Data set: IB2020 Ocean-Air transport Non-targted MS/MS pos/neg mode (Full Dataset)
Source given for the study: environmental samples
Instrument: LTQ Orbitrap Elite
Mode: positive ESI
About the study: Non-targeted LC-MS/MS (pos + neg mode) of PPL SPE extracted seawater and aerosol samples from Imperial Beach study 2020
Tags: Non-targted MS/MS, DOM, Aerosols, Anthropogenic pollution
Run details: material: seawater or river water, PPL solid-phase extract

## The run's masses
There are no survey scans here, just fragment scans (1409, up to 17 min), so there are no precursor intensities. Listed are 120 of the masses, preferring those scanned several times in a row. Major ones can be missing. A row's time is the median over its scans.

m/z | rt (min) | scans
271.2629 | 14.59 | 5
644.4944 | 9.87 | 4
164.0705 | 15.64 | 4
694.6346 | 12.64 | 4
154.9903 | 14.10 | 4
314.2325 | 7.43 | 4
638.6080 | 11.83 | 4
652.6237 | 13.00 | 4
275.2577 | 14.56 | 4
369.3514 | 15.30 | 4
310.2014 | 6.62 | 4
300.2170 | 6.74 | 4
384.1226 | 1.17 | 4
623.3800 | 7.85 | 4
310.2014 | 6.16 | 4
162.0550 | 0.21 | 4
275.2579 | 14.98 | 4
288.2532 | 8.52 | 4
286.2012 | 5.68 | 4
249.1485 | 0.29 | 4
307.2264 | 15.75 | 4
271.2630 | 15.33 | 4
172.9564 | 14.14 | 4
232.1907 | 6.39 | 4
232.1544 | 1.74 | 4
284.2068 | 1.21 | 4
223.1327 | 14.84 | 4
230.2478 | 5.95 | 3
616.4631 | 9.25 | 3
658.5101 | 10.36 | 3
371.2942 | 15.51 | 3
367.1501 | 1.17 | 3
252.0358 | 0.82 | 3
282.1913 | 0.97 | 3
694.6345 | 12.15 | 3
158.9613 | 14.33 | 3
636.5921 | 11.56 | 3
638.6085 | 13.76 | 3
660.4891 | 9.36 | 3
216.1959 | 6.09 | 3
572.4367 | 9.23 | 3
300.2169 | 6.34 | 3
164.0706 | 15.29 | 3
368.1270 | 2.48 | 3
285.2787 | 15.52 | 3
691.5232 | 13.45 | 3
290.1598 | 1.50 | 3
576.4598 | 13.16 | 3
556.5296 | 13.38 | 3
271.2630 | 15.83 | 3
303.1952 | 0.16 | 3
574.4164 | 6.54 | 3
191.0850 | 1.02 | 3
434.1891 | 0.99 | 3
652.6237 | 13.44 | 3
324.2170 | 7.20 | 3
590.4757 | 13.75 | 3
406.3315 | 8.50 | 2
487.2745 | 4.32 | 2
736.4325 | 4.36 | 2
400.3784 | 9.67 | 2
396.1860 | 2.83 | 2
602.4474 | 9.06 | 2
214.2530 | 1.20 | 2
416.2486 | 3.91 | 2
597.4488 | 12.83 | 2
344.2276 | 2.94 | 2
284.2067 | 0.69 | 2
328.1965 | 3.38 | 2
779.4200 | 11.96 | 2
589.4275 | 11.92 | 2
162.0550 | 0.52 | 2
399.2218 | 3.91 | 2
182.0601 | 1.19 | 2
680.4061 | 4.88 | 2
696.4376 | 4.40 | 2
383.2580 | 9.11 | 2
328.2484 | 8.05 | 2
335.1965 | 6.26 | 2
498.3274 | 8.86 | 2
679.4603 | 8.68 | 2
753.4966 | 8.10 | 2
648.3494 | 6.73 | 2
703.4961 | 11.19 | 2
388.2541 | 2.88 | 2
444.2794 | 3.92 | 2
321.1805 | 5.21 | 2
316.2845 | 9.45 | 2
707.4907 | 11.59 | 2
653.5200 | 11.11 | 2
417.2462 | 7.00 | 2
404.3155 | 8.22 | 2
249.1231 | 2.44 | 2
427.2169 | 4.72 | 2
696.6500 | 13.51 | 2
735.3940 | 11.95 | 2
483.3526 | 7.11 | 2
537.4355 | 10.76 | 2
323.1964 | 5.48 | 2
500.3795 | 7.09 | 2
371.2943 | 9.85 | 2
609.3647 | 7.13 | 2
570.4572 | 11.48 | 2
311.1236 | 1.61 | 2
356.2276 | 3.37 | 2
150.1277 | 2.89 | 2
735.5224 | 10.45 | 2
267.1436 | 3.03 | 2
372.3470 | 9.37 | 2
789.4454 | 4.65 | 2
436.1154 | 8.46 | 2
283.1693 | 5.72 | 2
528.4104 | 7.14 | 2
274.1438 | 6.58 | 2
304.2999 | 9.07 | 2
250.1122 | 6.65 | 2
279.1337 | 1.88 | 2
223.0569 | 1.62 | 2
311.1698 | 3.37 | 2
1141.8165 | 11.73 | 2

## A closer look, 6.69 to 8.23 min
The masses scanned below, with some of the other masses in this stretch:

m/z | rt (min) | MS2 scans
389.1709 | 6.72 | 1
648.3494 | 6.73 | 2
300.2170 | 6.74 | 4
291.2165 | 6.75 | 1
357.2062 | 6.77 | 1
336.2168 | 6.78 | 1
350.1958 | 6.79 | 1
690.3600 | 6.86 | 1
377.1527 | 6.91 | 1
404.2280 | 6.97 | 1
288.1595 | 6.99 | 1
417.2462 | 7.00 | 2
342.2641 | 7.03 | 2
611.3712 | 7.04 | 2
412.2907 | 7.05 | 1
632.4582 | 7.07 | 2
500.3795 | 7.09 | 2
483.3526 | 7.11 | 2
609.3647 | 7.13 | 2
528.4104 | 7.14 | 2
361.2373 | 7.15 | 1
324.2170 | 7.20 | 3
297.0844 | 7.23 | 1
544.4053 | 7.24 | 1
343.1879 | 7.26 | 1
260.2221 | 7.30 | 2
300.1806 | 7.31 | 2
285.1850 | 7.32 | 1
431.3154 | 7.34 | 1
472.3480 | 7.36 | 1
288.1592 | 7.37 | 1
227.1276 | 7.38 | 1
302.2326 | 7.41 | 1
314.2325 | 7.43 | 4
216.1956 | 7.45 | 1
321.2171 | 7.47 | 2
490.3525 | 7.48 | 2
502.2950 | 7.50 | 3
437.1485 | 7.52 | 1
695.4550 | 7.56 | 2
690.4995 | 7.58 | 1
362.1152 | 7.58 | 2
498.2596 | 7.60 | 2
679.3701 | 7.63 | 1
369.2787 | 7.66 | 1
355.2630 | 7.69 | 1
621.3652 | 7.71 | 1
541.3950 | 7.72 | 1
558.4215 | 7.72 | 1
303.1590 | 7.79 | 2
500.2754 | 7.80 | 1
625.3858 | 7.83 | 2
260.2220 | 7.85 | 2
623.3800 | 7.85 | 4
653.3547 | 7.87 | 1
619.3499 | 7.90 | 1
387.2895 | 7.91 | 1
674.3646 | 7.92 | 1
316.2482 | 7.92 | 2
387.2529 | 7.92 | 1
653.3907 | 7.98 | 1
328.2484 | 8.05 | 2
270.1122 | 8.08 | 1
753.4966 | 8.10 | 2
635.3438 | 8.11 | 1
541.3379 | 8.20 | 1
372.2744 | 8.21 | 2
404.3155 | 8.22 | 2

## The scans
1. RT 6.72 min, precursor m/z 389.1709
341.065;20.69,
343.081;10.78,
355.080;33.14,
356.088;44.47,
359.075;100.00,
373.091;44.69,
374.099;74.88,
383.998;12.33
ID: Composition C20H25N2O6+; not identified further. This scan alone may not settle the call.

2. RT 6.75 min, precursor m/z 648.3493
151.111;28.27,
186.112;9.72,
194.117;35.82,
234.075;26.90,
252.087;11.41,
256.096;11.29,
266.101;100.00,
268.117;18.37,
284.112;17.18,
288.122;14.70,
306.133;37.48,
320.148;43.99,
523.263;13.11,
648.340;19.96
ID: By mass alone: 151.111 C10H15O+. Formula: undetermined. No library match.

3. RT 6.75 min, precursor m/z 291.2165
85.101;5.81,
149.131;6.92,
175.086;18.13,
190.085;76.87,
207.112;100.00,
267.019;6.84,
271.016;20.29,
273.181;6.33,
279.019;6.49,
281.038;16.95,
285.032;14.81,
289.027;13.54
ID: Composition C15H31O5+; not identified further. This scan alone may not settle the call.

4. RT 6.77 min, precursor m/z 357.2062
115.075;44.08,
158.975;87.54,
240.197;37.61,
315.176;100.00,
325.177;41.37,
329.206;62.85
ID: Best ion formula, uncertain: C22H29O4+. Possibly formed in the source.

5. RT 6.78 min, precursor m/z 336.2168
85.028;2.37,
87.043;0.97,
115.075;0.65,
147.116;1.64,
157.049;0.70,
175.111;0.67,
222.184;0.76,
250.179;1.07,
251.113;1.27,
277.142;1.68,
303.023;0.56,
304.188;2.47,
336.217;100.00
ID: Composition C19H30NO4+; not identified further.
Peaks:
85.028 C4H5O2+
87.043 C4H7O2+
115.075 C6H11O2+
147.116 C11H15+
157.049 C7H9O4+
175.111 C12H15O+
222.184 C14H24NO+
250.179 C15H24NO2+ loss of C4H6O2
251.113 C13H17NO4+•
277.142 C16H21O4+ loss of C3H9N
304.188 C18H26NO3+ loss of CH4O
336.217 C19H30NO4+ (precursor)

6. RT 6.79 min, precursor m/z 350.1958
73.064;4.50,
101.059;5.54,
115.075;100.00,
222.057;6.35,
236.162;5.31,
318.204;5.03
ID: Best ion formula, uncertain: C19H28NO5+.
Peaks:
73.064 C4H9O+
101.059 C5H9O2+
115.075 C6H11O2+
236.162 C14H22NO2+

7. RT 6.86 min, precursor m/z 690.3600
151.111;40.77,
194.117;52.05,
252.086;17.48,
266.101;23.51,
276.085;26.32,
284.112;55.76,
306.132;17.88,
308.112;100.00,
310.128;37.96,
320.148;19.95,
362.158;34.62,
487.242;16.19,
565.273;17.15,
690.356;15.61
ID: By mass alone: 151.111 C10H15O+. Formula candidates: C33H57NO12P+ 0.22. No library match.

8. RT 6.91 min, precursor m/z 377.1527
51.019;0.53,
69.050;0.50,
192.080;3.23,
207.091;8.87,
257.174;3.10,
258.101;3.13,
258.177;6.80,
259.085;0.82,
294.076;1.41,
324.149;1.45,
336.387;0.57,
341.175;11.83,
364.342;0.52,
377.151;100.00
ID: Best ion formula, uncertain: C22H22ClN4+.
Peaks:
192.080 C14H10N+
207.091 C14H11N2+
258.101 C17H12N3+
341.175 C22H21N4+ loss of HCl
377.151 C22H22ClN4+ (precursor)

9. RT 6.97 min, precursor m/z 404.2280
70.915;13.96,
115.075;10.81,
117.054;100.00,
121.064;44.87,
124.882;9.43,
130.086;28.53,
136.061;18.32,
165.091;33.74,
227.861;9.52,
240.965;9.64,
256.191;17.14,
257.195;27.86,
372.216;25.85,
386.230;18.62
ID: By mass alone: 136.061 C5H6N5+, 130.086 C6H12NO2+, 121.064 C8H9O+, 117.054 C5H9O3+. Commonly read as 136.061 (protonated adenine), though other structures fit. Formula: undetermined. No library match.

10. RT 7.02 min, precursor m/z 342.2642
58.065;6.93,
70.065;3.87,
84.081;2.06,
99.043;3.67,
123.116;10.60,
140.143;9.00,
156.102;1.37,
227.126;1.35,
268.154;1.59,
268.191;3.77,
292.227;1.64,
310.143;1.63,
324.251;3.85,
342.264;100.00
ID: Composition C19H36NO4+; not identified further. Likely class: Fatty Acyls.
Peaks:
58.065 C3H8N+
70.065 C4H8N+
84.081 C5H10N+
99.043 C5H7O2+
123.116 C9H15+
140.143 C9H18N+
156.102 C8H14NO2+
227.126 C12H19O4+
324.251 C19H34NO3+ loss of H2O
342.264 C19H36NO4+ (precursor)

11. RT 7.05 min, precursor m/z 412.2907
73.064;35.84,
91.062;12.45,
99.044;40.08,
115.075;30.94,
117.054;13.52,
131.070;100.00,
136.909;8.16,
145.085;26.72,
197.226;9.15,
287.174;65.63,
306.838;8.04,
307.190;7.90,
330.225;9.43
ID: C19H42NO8+; most likely C19H38O8 as [M+NH4]+. No structure assigned. This scan alone may not settle the call.
Peaks:
73.064 C4H9O+
99.044 C5H7O2+
115.075 C6H11O2+
117.054 C5H9O3+
131.070 C6H11O3+
145.085 C7H13O3+
197.226 C14H29+
330.225 C17H32NO5+

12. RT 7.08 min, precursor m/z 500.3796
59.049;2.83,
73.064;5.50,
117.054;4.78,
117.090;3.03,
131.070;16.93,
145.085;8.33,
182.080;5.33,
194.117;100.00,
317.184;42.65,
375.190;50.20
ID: Best ion formula, uncertain: C24H54NO9+. This scan alone may not settle the call.
Peaks:
73.064 C4H9O+
117.054 C5H9O3+
131.070 C6H11O3+
145.085 C7H13O3+
182.080 C9H12NO3+
194.117 C11H16NO2+

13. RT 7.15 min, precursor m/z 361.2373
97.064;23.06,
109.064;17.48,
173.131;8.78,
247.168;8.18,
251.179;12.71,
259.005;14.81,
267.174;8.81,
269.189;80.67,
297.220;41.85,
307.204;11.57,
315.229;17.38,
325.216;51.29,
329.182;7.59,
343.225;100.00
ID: C22H33O4+; most likely C22H32O4 as [M+H]+. No structure assigned. Likely class: Steroids and steroid derivatives.
Candidates for C22H32O4 [M+H]+, with the chance of each:
9alpha-hydroxy-3-oxo-23,24-bisnorchol-4-en-22-oate, CC(C(=O)O)C1CCC2C3CCC4=CC(=O)CCC4(C)C3(O)CCC12C 0.10
CC(C(=O)O)C1CC2=CC(=O)CCC2(C)C2CCC3(C)C(O)CCC3C12 0.03
none of these 0.87
Peaks:
97.064 C6H9O+
109.064 C7H9O+
173.131 C13H17+
247.168 C16H23O2+
267.174 C19H23O+
269.189 C19H25O+ loss of C3H8O3
297.220 C21H29O+ loss of CH2O2 + H2O
307.204 C22H27O+ loss of 3 H2O
343.225 C22H31O3+ loss of H2O

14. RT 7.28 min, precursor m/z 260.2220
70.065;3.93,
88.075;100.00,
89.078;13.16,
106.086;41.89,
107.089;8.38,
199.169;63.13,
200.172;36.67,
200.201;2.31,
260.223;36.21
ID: Likely N,N-bis(2-hydroxyethyl)decanamide, CCCCCCCCCC(=O)N(CCO)CCO (C14H29NO3, [M+H]+). Likely class: Fatty Acyls.
Candidates for C14H29NO3 [M+H]+, with the chance of each:
N,N-bis(2-hydroxyethyl)decanamide, CCCCCCCCCC(=O)N(CCO)CCO 0.75
none of these 0.25
Peaks:
88.075 C4H10NO+
106.086 C4H12NO2+ (*N(CCO)CCO)
199.169 C12H23O2+ loss of C2H7NO
260.223 C14H30NO3+ (precursor)

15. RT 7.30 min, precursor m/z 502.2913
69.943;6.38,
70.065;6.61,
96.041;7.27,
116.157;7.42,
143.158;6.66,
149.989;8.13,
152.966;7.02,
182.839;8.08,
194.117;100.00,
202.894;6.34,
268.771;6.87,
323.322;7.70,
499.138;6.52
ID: Best ion formula, uncertain: C27H40N3O6+.
Peaks:
70.065 C4H8N+
194.117 C11H16NO2+

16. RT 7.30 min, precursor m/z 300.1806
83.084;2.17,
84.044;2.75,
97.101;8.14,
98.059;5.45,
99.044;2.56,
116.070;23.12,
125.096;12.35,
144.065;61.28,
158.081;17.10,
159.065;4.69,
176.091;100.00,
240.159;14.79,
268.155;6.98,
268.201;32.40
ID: Composition C15H26NO5+; not identified further. Likely class: Carboxylic acids and derivatives.
Peaks:
97.101 C7H13+
98.059 C5H8NO+
116.070 C5H10NO2+
125.096 C8H13O+
144.065 C6H10NO3+
158.081 C7H12NO3+
159.065 C7H11O4+
176.091 C7H14NO4+
240.159 C13H22NO3+ loss of C2H4O2

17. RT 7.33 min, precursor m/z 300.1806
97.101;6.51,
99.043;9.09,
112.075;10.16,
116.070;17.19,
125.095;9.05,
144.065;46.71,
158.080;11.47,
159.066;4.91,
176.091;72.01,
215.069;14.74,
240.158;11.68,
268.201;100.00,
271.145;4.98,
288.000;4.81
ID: Composition C15H26NO5+; not identified further. Likely class: Carboxylic acids and derivatives.
Peaks:
97.101 C7H13+
99.043 C5H7O2+
112.075 C6H10NO+
116.070 C5H10NO2+
125.095 C8H13O+
144.065 C6H10NO3+
158.080 C7H12NO3+
176.091 C7H14NO4+
240.158 C13H22NO3+ loss of C2H4O2

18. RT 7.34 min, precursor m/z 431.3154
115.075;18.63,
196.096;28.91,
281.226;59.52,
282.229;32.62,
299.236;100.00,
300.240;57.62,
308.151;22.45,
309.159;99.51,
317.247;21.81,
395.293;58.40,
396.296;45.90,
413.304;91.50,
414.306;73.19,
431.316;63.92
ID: Precursor loses H2O to 413.304, 2 H2O to 395.293. By mass alone: 115.075 C6H11O2+. Formula: undetermined. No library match.

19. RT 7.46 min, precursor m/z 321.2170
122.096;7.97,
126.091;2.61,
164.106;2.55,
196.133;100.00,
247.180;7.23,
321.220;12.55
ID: C18H29N2O3+; most likely C18H28N2O3 as [M+H]+. No structure assigned.
Peaks:
122.096 C8H12N+
196.133 C11H18NO2+
247.180 C15H23N2O+ loss of C3H6O2

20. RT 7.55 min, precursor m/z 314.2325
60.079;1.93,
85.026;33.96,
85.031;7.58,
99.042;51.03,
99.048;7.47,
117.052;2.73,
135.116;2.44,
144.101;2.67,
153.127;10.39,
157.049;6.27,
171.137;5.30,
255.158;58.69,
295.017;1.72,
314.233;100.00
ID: Precursor loses C3H9N to 255.158. By mass alone: 171.137 C10H19O2+, 157.049 C7H9O4+, 153.127 C10H17O+. Formula: undetermined. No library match.

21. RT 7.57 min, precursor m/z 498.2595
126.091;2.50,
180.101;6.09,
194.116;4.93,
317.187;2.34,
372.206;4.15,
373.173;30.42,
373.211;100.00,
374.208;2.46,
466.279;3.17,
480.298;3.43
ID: Best ion formula, uncertain: C27H36N3O6+.

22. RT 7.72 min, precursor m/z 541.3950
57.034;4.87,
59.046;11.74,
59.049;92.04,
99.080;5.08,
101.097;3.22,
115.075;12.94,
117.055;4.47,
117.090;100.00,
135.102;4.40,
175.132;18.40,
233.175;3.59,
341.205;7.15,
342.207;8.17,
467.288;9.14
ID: Likely PPG (9), CC(O)COC(C)COC(C)COC(C)COC(C)COC(C)COC(C)COC(C)COC(C)CO (C27H56O10, [M+H]+). Likely class: Organooxygen compounds.
Candidates for C27H56O10 [M+H]+, with the chance of each:
PPG (9), CC(O)COC(C)COC(C)COC(C)COC(C)COC(C)COC(C)COC(C)COC(C)CO 0.77
none of these 0.23
Peaks:
57.034 C3H5O+
59.049 C3H7O+
99.080 C6H11O+
115.075 C6H11O2+
117.055 C5H9O3+
117.090 C6H13O2+
135.102 C6H15O3+
175.132 C9H19O3+

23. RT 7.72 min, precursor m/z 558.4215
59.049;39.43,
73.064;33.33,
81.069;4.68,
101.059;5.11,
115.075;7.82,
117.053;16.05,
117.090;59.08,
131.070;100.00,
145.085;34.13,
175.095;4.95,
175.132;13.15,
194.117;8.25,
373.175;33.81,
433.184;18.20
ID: Appears at about the same time as scan 22, and together they fit one molecule, C27H56O10, as [M+H]+ there and [M+NH4]+ here. So this ion is probably C27H60NO10+.
Candidates for C27H56O10 [M+NH4]+, with the chance of each:
PPG (9), CC(O)COC(C)COC(C)COC(C)COC(C)COC(C)COC(C)COC(C)COC(C)CO 0.18
none of these 0.82
Peaks:
59.049 C3H7O+
73.064 C4H9O+
81.069 C6H9+
101.059 C5H9O2+
115.075 C6H11O2+
117.053 C5H9O3+
117.090 C6H13O2+
131.070 C6H11O3+
145.085 C7H13O3+
175.095 C8H15O4+
175.132 C9H19O3+
194.117 C11H16NO2+

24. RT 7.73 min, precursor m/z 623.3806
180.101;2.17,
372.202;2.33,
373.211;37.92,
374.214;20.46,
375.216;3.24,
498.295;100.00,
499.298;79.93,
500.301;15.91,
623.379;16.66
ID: Best ion formula, uncertain: C35H51N4O6+.
Peaks:
373.211 C21H29N2O4+
374.214 C16H30N4O6+•
623.379 C35H51N4O6+ (precursor)

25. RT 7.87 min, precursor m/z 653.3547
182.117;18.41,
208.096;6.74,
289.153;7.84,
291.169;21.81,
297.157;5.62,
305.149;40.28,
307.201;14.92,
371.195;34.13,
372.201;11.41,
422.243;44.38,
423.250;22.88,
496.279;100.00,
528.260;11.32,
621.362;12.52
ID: Best ion formula, uncertain: C36H45N8O4+.
Peaks:
182.117 C10H16NO2+
208.096 C11H14NO3+
289.153 C16H21N2O3+
291.169 C16H23N2O3+
307.201 C17H27N2O3+
423.250 C27H35O4+
496.279 C29H34N7O+

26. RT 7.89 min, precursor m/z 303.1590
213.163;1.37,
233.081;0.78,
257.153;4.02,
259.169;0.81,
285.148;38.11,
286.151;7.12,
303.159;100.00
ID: C18H23O4+; most likely C18H22O4 as [M+H]+. No structure assigned.

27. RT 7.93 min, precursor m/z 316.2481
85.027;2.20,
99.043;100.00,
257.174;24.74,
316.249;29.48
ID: Composition C17H34NO4+; not identified further.
Peaks:
99.043 C5H7O2+
257.174 C14H25O4+ loss of C3H9N
316.249 C17H34NO4+ (precursor)

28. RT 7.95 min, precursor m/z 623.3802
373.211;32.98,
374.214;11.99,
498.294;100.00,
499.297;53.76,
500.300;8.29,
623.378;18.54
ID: Best ion formula, uncertain: C35H51N4O6+.
Peaks:
373.211 C21H29N2O4+
498.294 C28H40N3O5+
623.378 C35H51N4O6+ (precursor)

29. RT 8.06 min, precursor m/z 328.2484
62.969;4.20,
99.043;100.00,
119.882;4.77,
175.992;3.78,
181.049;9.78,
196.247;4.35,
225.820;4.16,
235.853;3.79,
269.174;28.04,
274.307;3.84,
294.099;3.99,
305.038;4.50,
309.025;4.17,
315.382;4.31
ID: Best ion formula, uncertain: C18H34NO4+.
Peaks:
99.043 C5H7O2+
269.174 C15H25O4+ loss of C3H9N

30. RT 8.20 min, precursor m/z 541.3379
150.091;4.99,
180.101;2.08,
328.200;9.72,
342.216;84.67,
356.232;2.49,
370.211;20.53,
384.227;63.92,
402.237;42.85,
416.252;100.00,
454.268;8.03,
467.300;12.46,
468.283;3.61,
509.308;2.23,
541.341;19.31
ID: C30H45N4O5+; most likely C30H44N4O5 as [M+H]+. No structure assigned.
Peaks:
150.091 C9H12NO+
328.200 C19H26N3O2+
342.216 C20H28N3O2+
370.211 C21H28N3O3+
384.227 C22H30N3O3+
402.237 C22H32N3O4+
416.252 C23H34N3O4+
454.268 C26H36N3O4+ loss of C4H9NO
467.300 C27H39N4O3+ loss of C3H6O2
541.341 C30H45N4O5+ (precursor)

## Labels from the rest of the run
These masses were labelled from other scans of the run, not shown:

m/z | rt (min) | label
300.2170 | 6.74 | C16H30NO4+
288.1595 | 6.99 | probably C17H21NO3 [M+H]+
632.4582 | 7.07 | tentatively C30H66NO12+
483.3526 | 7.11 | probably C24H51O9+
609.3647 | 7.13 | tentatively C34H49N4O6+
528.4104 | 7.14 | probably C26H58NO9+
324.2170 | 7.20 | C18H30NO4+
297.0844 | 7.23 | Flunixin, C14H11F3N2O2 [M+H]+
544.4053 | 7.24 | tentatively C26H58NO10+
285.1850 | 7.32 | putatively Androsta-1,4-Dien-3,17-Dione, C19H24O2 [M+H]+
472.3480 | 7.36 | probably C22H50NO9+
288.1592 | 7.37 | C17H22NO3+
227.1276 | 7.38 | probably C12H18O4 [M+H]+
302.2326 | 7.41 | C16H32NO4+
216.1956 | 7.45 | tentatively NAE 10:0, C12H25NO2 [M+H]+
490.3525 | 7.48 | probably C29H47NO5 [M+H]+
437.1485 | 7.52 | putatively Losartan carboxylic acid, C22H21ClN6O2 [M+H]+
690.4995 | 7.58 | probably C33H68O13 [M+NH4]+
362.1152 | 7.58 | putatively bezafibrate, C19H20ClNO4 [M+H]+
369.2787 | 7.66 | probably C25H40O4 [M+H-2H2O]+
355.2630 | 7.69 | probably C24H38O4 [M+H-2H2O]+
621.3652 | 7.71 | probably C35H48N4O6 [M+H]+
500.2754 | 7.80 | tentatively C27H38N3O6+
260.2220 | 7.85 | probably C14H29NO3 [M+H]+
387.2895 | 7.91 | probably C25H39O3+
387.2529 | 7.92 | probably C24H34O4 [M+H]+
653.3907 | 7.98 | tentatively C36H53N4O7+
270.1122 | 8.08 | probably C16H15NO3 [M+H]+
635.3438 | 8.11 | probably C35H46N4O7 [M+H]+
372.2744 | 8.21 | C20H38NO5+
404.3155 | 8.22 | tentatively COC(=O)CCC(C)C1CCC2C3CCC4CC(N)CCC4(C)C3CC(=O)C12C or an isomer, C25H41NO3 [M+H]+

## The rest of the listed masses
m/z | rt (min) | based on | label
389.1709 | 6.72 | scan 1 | probably C20H25N2O6+
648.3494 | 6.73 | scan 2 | unknown
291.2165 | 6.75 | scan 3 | probably C15H31O5+
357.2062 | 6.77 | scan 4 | tentatively C22H29O4+
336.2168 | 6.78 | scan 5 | C19H30NO4+
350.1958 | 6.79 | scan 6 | tentatively C19H28NO5+
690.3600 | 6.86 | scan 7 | unknown
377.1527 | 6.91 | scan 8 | tentatively C22H22ClN4+
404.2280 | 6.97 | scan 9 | unknown
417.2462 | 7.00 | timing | probably [M+Na]+ of the molecule that gives 412.2907 (C19H38O8)
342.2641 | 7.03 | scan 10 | C19H36NO4+
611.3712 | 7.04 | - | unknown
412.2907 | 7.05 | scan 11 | probably C19H38O8 [M+NH4]+
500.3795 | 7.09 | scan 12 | tentatively C24H54NO9+
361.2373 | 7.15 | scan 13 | probably C22H32O4 [M+H]+
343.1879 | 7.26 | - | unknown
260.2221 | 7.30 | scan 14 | likely N,N-bis(2-hydroxyethyl)decanamide, C14H29NO3 [M+H]+, usually a lab contaminant
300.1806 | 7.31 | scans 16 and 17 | C15H26NO5+
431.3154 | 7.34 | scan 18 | unknown
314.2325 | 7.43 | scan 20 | unknown
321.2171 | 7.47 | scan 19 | probably C18H28N2O3 [M+H]+
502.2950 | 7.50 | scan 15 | tentatively C27H40N3O6+
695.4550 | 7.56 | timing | probably [M+Na]+ of the molecule that gives 690.4995 (C33H68O13)
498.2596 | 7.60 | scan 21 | tentatively C27H36N3O6+
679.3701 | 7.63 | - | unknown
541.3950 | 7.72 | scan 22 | likely PPG (9), C27H56O10 [M+H]+, usually a lab contaminant
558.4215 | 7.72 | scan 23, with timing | probably [M+NH4]+ of the molecule that gives 541.3950 (likely PPG (9)), usually a lab contaminant
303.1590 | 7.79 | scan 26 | probably C18H22O4 [M+H]+
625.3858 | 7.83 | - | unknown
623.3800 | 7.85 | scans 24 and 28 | tentatively C35H51N4O6+
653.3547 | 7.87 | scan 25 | tentatively C36H45N8O4+
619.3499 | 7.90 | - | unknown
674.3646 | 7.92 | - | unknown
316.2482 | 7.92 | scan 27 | C17H34NO4+
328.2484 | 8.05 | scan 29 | tentatively C18H34NO4+
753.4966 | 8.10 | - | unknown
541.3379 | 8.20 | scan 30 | probably C30H44N4O5 [M+H]+

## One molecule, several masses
- At 7.05 min, 2 masses probably come from one molecule, C19H38O8: 412.2907 [M+NH4]+ and 417.2462 [M+Na]+.
- At 7.58 min, 2 masses probably come from one molecule, C33H68O13: 690.4995 [M+NH4]+ and 695.4550 [M+Na]+.
- At 7.72 min, 2 masses probably come from one molecule, likely PPG (9) (C27H56O10), usually a lab contaminant: 541.3950 [M+H]+ and 558.4215 [M+NH4]+.